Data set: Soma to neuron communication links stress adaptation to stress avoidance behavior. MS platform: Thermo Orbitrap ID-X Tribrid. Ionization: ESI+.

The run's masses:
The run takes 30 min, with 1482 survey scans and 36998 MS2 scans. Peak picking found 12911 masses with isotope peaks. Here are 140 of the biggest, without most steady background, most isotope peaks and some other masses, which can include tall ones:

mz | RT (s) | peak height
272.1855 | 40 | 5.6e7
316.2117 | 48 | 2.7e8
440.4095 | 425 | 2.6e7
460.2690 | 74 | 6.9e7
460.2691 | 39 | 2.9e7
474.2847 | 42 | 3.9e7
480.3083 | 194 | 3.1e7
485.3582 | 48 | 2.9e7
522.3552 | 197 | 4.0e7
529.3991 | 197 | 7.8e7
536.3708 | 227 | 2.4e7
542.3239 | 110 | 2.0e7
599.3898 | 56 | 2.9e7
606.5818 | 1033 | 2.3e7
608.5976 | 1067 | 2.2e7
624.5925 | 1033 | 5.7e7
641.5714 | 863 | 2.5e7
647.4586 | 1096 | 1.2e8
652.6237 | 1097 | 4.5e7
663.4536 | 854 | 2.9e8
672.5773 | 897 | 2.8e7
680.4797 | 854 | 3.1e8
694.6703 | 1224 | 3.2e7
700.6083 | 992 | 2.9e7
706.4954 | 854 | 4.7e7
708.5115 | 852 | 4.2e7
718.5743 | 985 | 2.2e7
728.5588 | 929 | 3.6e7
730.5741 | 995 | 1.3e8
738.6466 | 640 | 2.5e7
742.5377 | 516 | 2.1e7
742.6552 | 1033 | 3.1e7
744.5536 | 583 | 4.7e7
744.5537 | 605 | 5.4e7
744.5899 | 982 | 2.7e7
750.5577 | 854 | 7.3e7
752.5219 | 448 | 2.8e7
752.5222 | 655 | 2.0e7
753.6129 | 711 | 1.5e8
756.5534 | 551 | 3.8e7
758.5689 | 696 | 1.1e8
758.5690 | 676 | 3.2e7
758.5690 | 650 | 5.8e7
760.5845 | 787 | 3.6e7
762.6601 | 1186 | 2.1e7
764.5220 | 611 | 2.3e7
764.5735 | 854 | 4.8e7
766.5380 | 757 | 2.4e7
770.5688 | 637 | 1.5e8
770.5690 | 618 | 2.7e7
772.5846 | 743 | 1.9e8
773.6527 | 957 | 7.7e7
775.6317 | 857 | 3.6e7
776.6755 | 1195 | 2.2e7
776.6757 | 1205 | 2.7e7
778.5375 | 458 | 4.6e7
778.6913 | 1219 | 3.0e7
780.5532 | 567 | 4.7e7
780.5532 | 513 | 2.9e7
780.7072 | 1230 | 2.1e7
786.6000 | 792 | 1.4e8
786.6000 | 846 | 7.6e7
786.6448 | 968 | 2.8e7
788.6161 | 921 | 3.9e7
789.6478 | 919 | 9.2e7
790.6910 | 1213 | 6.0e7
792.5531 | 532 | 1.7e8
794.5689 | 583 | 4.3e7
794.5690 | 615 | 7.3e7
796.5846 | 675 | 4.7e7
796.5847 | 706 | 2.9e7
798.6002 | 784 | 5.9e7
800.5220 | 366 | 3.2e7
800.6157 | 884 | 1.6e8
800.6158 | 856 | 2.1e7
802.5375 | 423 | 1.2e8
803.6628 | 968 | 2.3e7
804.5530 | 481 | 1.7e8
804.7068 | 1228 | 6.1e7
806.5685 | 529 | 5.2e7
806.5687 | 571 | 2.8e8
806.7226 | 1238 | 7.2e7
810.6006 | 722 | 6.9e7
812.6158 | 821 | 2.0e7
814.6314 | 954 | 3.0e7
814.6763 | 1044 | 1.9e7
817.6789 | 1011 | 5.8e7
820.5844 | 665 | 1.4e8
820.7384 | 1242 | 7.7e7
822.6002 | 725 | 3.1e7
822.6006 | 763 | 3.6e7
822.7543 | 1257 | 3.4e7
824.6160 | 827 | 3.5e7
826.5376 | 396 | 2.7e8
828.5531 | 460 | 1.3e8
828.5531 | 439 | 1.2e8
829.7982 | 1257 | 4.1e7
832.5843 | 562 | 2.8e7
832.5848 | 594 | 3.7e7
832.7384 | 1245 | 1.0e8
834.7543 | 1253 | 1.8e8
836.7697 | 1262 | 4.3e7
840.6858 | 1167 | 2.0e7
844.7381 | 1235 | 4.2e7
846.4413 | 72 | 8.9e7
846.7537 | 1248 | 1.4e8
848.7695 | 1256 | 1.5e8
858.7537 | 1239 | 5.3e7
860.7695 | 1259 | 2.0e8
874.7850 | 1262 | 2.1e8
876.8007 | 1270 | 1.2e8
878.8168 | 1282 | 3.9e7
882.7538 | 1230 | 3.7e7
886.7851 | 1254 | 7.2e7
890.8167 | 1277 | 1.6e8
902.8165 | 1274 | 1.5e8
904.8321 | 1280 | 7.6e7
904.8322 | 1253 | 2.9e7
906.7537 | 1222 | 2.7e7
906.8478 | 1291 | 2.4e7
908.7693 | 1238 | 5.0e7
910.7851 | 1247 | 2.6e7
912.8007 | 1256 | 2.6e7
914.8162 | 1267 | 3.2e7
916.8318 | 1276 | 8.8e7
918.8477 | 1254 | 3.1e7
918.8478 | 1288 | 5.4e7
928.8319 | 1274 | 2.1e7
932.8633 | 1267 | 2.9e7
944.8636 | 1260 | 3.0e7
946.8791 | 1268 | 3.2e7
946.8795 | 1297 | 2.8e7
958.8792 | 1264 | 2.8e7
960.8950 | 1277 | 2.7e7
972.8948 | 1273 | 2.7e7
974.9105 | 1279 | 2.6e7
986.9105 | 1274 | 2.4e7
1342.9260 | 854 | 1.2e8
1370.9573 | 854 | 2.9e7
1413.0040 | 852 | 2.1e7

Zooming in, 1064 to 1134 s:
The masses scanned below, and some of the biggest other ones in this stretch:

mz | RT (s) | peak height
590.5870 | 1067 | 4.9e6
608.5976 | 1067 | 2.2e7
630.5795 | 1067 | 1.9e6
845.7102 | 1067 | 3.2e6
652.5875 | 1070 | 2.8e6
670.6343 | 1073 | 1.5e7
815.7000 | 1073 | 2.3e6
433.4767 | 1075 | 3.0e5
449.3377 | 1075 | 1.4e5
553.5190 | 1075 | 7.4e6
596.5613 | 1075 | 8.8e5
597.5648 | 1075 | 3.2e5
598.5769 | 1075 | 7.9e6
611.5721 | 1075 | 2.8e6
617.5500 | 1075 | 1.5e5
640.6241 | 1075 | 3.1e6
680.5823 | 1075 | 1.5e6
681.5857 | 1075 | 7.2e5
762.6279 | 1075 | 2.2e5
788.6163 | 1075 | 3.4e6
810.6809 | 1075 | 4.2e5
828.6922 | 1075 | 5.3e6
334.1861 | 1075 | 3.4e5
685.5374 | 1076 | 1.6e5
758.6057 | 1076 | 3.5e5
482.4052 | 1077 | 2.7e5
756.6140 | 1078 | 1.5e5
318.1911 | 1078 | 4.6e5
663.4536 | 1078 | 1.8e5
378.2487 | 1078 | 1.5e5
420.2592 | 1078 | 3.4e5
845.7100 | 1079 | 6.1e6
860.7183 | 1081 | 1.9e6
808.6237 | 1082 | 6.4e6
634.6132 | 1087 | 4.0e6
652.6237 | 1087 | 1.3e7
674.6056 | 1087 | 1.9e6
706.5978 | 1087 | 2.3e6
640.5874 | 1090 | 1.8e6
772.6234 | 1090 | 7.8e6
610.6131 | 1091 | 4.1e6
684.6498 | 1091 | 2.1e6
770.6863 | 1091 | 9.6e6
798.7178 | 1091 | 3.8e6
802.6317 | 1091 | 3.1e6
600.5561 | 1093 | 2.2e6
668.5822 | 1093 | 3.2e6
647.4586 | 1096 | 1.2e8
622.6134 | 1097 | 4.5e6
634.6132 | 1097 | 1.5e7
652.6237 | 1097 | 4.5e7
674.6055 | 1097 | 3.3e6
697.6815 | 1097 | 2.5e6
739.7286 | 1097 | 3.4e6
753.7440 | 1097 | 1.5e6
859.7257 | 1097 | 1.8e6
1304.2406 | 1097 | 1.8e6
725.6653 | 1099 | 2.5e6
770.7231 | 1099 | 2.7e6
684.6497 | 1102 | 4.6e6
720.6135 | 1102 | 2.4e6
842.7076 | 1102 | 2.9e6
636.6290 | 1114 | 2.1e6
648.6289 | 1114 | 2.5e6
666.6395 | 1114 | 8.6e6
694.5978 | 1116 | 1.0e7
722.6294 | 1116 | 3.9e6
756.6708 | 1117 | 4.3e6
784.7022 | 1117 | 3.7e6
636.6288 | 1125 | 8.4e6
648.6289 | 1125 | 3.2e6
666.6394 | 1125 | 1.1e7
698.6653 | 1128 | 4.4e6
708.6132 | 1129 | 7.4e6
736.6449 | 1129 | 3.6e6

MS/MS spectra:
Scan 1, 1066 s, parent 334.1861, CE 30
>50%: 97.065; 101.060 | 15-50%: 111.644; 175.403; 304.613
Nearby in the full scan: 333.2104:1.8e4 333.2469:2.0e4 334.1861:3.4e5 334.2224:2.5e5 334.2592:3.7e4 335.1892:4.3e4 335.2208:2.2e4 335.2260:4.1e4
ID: Ion formula C15H28NO7+; adduct and structure open. This scan alone may not settle the call. (p = 0.91).
Peak formulas, by exact mass: 97.065 C6H9O+; 101.060 C5H9O2+

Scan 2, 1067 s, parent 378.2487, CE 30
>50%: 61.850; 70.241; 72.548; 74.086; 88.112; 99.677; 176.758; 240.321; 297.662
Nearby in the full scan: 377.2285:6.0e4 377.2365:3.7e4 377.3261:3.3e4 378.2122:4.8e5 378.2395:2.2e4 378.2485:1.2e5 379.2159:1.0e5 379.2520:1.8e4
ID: Ion formula probably C18H36NO7+. This scan alone may not settle the call. Some main peaks are unassigned, so the spectrum may be mixed. The spectrum may be mixed.

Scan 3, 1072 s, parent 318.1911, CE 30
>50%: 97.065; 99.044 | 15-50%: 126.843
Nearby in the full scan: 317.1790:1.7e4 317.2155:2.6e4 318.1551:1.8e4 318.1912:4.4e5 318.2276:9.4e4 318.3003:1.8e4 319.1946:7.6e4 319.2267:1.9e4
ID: Ion formula probably C15H28NO6+. (p = 0.85).
Peak formulas, by exact mass: 97.065 C6H9O+; 99.044 C5H7O2+

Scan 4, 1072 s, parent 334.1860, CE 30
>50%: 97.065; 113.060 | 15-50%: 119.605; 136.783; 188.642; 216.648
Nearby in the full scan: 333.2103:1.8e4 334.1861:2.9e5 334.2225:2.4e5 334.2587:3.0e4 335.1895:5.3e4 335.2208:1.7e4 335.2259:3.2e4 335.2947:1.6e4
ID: Ion C15H28NO7+, likely [M+NH4]+ of C15H24O7; structure open. This scan alone may not settle the call. (p = 0.75).
Peak formulas, by exact mass: 97.065 C6H9O+; 113.060 C6H9O2+

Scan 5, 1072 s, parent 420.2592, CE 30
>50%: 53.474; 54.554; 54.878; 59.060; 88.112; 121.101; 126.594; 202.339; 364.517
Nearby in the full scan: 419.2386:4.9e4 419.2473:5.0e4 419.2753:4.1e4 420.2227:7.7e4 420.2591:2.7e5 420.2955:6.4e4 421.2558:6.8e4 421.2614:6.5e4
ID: Ion formula probably C20H38NO8+. This scan alone may not settle the call. Some main peaks are unassigned, so the spectrum may be mixed.

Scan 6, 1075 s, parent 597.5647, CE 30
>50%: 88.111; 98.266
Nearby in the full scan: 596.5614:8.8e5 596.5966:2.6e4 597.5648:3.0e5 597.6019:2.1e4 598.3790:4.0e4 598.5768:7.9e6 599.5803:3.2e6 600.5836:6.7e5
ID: Ion formula C37H74NO4+; adduct and structure open. What was isolated is the M+1 isotope of that ion. (p = 0.90)

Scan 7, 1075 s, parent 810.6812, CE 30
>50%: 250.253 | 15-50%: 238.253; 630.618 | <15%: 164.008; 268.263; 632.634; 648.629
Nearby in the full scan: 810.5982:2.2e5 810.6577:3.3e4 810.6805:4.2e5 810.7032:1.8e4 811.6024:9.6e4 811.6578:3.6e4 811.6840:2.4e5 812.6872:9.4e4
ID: Tentatively the lipid HexCer 42:2;O2 (C48H91NO8, [M+H]+). (p = 0.54).
Peak formulas, by exact mass: 238.253 C16H32N+; 250.253 C17H32N+; 268.263 C17H34NO+; 630.618 C42H80NO2+; 632.634 C42H82NO2+; 648.629 C42H82NO3+

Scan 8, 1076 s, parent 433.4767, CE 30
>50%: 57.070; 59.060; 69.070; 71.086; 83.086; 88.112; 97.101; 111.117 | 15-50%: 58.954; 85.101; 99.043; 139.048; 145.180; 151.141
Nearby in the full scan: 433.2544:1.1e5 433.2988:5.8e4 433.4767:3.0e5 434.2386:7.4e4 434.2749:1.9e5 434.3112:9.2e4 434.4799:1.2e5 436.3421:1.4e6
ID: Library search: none. No formula scored well. Fragments with one fitting formula: 111.117 C8H15+, 97.101 C7H13+, 88.112 C5H14N+, 85.101 C6H13+, 83.086 C6H11+, 71.086 C5H11+, 69.070 C5H9+, 59.060 C2H7N2+, 57.070 C4H9+. The spectrum may be mixed.

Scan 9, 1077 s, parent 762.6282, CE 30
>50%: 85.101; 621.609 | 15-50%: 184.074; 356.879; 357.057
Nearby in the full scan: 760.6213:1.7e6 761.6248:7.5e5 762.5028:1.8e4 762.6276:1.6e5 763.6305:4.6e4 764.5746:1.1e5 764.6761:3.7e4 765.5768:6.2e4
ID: Ion formula probably C43H87NO7P+. What was isolated is the M+2 isotope of that ion. (p = 0.70)

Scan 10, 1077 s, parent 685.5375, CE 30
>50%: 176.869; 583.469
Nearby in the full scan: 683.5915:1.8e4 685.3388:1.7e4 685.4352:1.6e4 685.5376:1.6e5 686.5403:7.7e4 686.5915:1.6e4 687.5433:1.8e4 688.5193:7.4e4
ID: Ion formula probably C41H74NaO6+. This ion alone may not settle the call. (p = 0.68).
Peak formulas, by exact mass: 583.469 C36H64NaO4+

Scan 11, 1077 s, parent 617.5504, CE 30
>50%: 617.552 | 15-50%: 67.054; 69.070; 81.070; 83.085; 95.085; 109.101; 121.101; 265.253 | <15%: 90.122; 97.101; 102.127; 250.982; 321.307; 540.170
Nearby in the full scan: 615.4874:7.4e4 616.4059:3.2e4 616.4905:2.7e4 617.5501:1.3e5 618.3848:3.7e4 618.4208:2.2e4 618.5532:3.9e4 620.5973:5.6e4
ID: Ion C40H73O4+, likely [M+H-H2O]+ of C40H74O5; structure open. (p = 0.74).
Peak formulas, by exact mass: 67.054 C5H7+; 69.070 C5H9+; 81.070 C6H9+; 83.085 C6H11+; 95.085 C7H11+; 97.101 C7H13+; 109.101 C8H13+; 121.101 C9H13+; 265.253 C18H33O+; 617.552 precursor
Chance of each structure: bis[(Z)-octadec-9-enyl] (Z)-but-2-enedioate, CCCCCCCCC=CCCCCCCCCOC(=O)C=CC(=O)OCCCCCCCCC=CCCCCCCCC as [M+H]+: 13%; bis[(Z)-octadec-9-enyl] 2-hydroxybutanedioate, CCCCCCCCC=CCCCCCCCCOC(=O)CC(O)C(=O)OCCCCCCCCC=CCCCCCCCC as [M+H-H2O]+: 4%; none of these: 83%

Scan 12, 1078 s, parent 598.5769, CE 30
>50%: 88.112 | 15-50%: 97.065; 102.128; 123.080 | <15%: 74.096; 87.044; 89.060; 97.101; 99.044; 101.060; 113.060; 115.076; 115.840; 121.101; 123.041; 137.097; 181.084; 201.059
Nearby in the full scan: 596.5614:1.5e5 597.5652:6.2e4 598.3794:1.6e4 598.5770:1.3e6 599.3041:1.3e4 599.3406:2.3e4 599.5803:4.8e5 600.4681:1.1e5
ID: Ion formula probably C37H76NO4+. (p = 0.84).
Peak formulas, by exact mass: 87.044 C4H7O2+; 97.065 C6H9O+; 97.101 C7H13+; 99.044 C5H7O2+; 101.060 C5H9O2+; 113.060 C6H9O2+; 115.076 C6H11O2+; 121.101 C9H13+; 123.080 C8H11O+

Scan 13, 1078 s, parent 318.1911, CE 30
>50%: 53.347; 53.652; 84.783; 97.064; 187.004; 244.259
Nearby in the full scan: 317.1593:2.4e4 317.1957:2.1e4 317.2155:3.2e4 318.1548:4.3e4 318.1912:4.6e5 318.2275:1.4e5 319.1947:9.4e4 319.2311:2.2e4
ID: Ion formula C15H28NO6+; adduct and structure open. This scan alone may not settle the call. Some main peaks are unassigned, so the spectrum may be mixed.

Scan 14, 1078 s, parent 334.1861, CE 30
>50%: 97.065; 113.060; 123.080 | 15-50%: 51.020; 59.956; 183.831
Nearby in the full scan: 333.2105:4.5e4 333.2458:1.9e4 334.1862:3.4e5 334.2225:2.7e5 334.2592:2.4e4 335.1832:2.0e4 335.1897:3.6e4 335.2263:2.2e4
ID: Ion formula probably C15H28NO7+. This scan alone may not settle the call. (p = 0.86).
Peak formulas, by exact mass: 97.065 C6H9O+; 113.060 C6H9O2+; 123.080 C8H11O+

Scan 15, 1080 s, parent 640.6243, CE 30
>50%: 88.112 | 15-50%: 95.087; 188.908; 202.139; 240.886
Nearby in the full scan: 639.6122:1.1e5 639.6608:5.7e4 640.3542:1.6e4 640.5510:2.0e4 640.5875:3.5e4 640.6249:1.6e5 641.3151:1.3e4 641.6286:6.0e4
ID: Ion formula probably C40H82NO4+. This scan alone may not settle the call.

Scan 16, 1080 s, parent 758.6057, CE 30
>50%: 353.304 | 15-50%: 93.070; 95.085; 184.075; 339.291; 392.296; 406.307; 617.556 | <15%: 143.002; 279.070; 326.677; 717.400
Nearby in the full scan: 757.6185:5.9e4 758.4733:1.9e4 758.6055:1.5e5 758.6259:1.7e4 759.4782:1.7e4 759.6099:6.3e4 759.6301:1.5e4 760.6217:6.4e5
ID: Probably PE O-38:2, C43H84NO7P, as [M+H]+. (p = 0.74).
Peak formulas, by exact mass: 93.070 C7H9+; 95.085 C7H11+; 339.291 C24H37N+•; 353.304 C22H41O3+; 406.307 C21H45NO4P+

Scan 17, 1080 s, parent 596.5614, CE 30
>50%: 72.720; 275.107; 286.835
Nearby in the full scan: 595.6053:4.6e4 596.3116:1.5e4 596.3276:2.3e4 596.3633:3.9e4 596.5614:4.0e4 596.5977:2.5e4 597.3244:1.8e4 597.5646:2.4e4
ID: Ion formula C37H74NO4+; adduct and structure open. This scan alone may not settle the call. Some main peaks are unassigned, so the spectrum may be mixed. The spectrum may be mixed.

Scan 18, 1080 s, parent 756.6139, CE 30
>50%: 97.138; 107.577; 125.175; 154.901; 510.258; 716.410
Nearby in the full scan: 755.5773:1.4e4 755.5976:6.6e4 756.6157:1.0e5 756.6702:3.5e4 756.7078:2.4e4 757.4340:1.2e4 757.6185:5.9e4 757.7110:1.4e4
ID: Ion formula C47H82NO6+; adduct and structure open. This scan alone may not settle the call. Some main peaks are unassigned, so the spectrum may be mixed.

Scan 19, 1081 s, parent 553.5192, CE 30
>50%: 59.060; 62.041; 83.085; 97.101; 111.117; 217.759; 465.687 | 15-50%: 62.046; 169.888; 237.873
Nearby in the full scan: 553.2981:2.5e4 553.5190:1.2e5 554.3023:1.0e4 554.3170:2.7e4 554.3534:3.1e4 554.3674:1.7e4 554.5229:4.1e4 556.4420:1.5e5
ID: Ion formula probably C35H69O4+. This scan alone may not settle the call. Some main peaks are unassigned, so the spectrum may be mixed.

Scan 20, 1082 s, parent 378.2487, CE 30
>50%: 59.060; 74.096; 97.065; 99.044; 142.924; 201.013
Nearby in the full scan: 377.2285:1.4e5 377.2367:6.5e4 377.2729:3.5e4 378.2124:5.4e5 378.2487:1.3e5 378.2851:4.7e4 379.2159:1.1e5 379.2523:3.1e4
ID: Ion formula probably C18H36NO7+. This scan alone may not settle the call. (p = 0.88) The spectrum may be mixed.
Peak formulas, by exact mass: 74.096 C4H12N+; 97.065 C6H9O+; 99.044 C5H7O2+

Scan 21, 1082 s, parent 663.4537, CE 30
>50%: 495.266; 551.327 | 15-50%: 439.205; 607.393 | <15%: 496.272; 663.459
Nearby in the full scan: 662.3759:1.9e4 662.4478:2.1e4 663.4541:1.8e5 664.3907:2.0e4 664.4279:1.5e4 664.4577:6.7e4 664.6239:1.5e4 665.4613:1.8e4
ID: [M+H]+ of C42H63O4P, probably Tris(2,4-di-tert-butylphenyl)phosphate, CC(C)(C)c1ccc(OP(=O)(Oc2ccc(C(C)(C)C)cc2C(C)(C)C)Oc2ccc(C(C)(C)C)cc2C(C)(C)C)c(C(C)(C)C)c1. (p = 0.80). Likely class: Organic phosphoric acids and derivatives.
Peak formulas, by exact mass: 495.266 C30H40O4P+; 551.327 C34H48O4P+; 663.459 precursor
Chance of each structure for C42H63O4P [M+H]+: Tris(2,4-di-tert-butylphenyl)phosphate, CC(C)(C)c1ccc(OP(=O)(Oc2ccc(C(C)(C)C)cc2C(C)(C)C)Oc2ccc(C(C)(C)C)cc2C(C)(C)C)c(C(C)(C)C)c1: 80%; tris(3,5-ditert-butylphenyl) phosphate, CC(C)(C)c1cc(OP(=O)(Oc2cc(C(C)(C)C)cc(C(C)(C)C)c2)Oc2cc(C(C)(C)C)cc(C(C)(C)C)c2)cc(C(C)(C)C)c1: 4%; none of these: 16%

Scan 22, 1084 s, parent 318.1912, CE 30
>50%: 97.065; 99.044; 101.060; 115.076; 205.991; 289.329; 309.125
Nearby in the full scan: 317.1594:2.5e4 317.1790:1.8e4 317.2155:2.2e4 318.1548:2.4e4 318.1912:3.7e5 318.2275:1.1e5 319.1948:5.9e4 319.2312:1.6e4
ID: Ion formula probably C15H28NO6+. (p = 0.59).
Peak formulas, by exact mass: 97.065 C6H9O+; 99.044 C5H7O2+; 101.060 C5H9O2+; 115.076 C6H11O2+

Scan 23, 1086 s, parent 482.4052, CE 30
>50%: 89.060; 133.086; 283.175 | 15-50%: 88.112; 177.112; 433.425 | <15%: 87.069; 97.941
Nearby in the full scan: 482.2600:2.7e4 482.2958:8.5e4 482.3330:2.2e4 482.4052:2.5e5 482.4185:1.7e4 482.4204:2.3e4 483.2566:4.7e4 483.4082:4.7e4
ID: Ion C25H56NO7+, likely [M+NH4]+ of C25H52O7; structure open. (p = 0.92). Likely class: Organooxygen compounds.
Peak formulas, by exact mass: 283.175 C12H27O7+
Chance of each structure for C25H52O7 [M+NH4]+: CCCCCCCCCCCCCOCCOCCOCCOCCOCCOCCO: 28%; CCCCCCCCCCCC(C)OCCOCCOCCOCCOCCOCCO (in silico): 6%; none of these: 66%

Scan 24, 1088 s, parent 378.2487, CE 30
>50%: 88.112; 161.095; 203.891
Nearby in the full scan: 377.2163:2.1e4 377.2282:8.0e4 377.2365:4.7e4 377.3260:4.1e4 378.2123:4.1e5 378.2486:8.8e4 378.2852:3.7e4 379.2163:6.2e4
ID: Ion formula probably C18H36NO7+. This scan alone may not settle the call. (p = 0.84) The spectrum may be mixed.
Peak formulas, by exact mass: 88.112 C5H14N+; 161.095 C11H13O+

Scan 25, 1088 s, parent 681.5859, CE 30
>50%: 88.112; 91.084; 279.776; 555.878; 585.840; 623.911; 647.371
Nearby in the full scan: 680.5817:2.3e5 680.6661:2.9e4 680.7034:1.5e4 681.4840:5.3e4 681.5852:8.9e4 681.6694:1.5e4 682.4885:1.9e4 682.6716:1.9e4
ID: Ion formula probably C41H78NO6+. What was isolated is the M+1 isotope of that ion.

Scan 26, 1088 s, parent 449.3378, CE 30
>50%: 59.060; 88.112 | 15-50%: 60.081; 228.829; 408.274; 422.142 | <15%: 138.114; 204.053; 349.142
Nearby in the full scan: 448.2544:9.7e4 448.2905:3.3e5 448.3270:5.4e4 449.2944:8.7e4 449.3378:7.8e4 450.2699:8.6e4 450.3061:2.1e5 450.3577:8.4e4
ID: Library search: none. Ranked ion formulas (unconfirmed): C26H45N2O4+, score 0.52. Top candidate: [M+H]+ of C26H44N2O4. Under C26H45N2O4+: peaks explained: 88.112 C5H14N+, 60.081 C3H10N+, 59.060 C2H7N2+. The spectrum may be mixed.

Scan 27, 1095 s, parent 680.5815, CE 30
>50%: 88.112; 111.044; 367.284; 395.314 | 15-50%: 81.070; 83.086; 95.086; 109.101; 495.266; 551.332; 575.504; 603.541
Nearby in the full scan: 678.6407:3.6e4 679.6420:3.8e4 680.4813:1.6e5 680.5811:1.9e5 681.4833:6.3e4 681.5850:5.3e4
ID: Ion formula C41H78NO6+; adduct and structure open. (p = 0.97). Likely class: Glycerolipids.
Peak formulas, by exact mass: 81.070 C6H9+; 83.086 C6H11+; 95.086 C7H11+; 109.101 C8H13+; 111.044 C6H7O2+; 367.284 C22H39O4+; 395.314 C24H43O4+; 575.504 C40H65NO+•

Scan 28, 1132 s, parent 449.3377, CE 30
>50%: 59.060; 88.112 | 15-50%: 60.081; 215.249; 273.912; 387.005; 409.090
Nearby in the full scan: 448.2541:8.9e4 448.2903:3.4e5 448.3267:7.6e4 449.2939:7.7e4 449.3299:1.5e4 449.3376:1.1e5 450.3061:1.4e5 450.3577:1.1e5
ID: Ion formula probably C26H45N2O4+. This scan alone may not settle the call. (p = 0.83) The spectrum may be mixed.
Peak formulas, by exact mass: 59.060 C2H7N2+; 60.081 C3H10N+; 88.112 C5H14N+; 215.249 C13H31N2+

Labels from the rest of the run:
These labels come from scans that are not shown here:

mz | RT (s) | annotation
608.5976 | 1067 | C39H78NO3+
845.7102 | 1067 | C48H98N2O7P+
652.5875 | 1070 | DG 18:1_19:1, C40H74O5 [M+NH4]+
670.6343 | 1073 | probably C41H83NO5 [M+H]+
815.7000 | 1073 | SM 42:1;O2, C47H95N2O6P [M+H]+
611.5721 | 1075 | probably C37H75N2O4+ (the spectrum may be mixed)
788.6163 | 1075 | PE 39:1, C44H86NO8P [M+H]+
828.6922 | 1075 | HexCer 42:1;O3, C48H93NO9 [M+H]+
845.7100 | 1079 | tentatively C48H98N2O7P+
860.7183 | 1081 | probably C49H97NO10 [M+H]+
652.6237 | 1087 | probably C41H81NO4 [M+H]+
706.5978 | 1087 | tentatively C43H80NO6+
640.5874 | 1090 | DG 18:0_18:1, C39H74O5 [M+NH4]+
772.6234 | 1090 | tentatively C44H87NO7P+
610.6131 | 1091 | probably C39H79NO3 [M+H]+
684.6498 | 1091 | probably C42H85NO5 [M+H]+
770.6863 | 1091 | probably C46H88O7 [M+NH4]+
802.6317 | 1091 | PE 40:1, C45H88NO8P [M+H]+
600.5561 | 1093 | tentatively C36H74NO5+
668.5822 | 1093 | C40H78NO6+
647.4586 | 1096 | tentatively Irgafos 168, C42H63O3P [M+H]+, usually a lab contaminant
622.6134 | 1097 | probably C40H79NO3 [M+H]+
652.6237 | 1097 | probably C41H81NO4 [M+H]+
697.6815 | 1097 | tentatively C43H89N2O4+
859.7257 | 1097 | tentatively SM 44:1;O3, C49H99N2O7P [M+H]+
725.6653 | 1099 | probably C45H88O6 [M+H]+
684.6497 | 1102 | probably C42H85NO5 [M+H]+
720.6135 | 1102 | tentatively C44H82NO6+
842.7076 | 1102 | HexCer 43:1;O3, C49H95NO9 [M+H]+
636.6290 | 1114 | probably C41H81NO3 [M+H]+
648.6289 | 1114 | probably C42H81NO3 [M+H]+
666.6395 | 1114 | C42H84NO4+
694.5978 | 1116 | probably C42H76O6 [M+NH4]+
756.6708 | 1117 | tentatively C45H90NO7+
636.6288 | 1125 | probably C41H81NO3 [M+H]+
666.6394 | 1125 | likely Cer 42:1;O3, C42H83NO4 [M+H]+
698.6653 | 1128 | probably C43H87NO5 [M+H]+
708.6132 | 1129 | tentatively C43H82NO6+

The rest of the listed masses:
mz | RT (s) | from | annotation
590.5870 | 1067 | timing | probably [M+H-H2O]+ of the molecule that gives 608.5976 (C39H77NO3)
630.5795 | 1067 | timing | probably [M+Na]+ of the molecule that gives 608.5976 (C39H77NO3)
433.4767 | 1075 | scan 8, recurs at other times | unknown (perhaps background, or a peak's tail)
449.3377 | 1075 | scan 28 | tentatively C26H45N2O4+ (the spectrum may be mixed)
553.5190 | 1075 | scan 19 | tentatively C35H69O4+ (the spectrum may be mixed)
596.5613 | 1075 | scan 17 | probably C37H74NO4+ (the spectrum may be mixed)
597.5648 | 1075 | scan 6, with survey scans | probably an isotope peak of 596.5613
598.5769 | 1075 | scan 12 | tentatively C37H76NO4+
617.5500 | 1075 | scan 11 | probably C40H74O5 [M+H-H2O]+
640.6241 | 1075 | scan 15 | tentatively C40H82NO4+
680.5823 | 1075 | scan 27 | C41H78NO6+
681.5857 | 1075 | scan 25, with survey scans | probably an isotope peak of 680.5823
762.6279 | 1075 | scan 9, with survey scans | probably an isotope peak of 760.6213
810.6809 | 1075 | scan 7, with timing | tentatively HexCer 42:2;O2, C48H91NO8 [M+H]+, though it may just be [M+H-H2O]+ of the molecule that gives 828.6922 (HexCer 42:1;O3)
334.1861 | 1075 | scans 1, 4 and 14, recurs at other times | probably C15H24O7 [M+NH4]+ (perhaps background, or a peak's tail)
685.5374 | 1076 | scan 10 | tentatively C41H74NaO6+
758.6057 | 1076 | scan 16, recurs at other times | likely PE O-38:2, C43H84NO7P [M+H]+ (perhaps background, or a peak's tail)
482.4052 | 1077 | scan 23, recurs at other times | probably C25H52O7 [M+NH4]+ (perhaps background, or a peak's tail)
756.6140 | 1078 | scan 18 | probably C47H82NO6+ (the spectrum may be mixed)
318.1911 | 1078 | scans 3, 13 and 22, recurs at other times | tentatively C15H28NO6+ (perhaps background, or a peak's tail)
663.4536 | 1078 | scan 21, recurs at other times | likely Tris(2,4-di-tert-butylphenyl)phosphate, C42H63O4P [M+H]+, usually a lab contaminant (perhaps background, or a peak's tail)
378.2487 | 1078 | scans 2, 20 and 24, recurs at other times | tentatively C18H36NO7+ (the spectrum may be mixed) (perhaps background, or a peak's tail)
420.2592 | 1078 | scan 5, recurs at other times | tentatively C20H38NO8+ (the spectrum may be mixed) (perhaps background, or a peak's tail)
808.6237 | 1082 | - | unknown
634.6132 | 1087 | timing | probably [M+H-H2O]+ of the molecule that gives 652.6237 (C41H81NO4)
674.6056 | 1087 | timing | probably [M+Na]+ of the molecule that gives 652.6237 (C41H81NO4)
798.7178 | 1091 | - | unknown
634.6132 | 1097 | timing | probably [M+H-H2O]+ of the molecule that gives 652.6237 (C41H81NO4)
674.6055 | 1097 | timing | probably [M+Na]+ of the molecule that gives 652.6237 (C41H81NO4)
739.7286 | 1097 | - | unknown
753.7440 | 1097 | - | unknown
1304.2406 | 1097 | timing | probably [2M+H]+ of the molecule that gives 652.6237 (C41H81NO4)
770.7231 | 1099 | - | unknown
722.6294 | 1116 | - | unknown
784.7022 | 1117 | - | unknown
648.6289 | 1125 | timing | probably [M+H-H2O]+ of the molecule that gives 666.6394 (likely Cer 42:1;O3)
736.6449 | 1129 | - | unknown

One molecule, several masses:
- At 1067 s, 3 masses probably come from one molecule, C39H77NO3: 608.5976 [M+H]+, 630.5795 [M+Na]+ and 590.5870 [M+H-H2O]+.
- At 1087 s, 3 masses probably come from one molecule, C41H81NO4: 652.6237 [M+H]+, 674.6056 [M+Na]+ and 634.6132 [M+H-H2O]+.
- At 1097 s, 4 masses probably come from one molecule, C41H81NO4: 652.6237 [M+H]+, 674.6055 [M+Na]+, 634.6132 [M+H-H2O]+ and 1304.2406 [2M+H]+.
- At 1125 s, 2 masses probably come from one molecule, likely Cer 42:1;O3 (C42H83NO4): 666.6394 [M+H]+ and 648.6289 [M+H-H2O]+.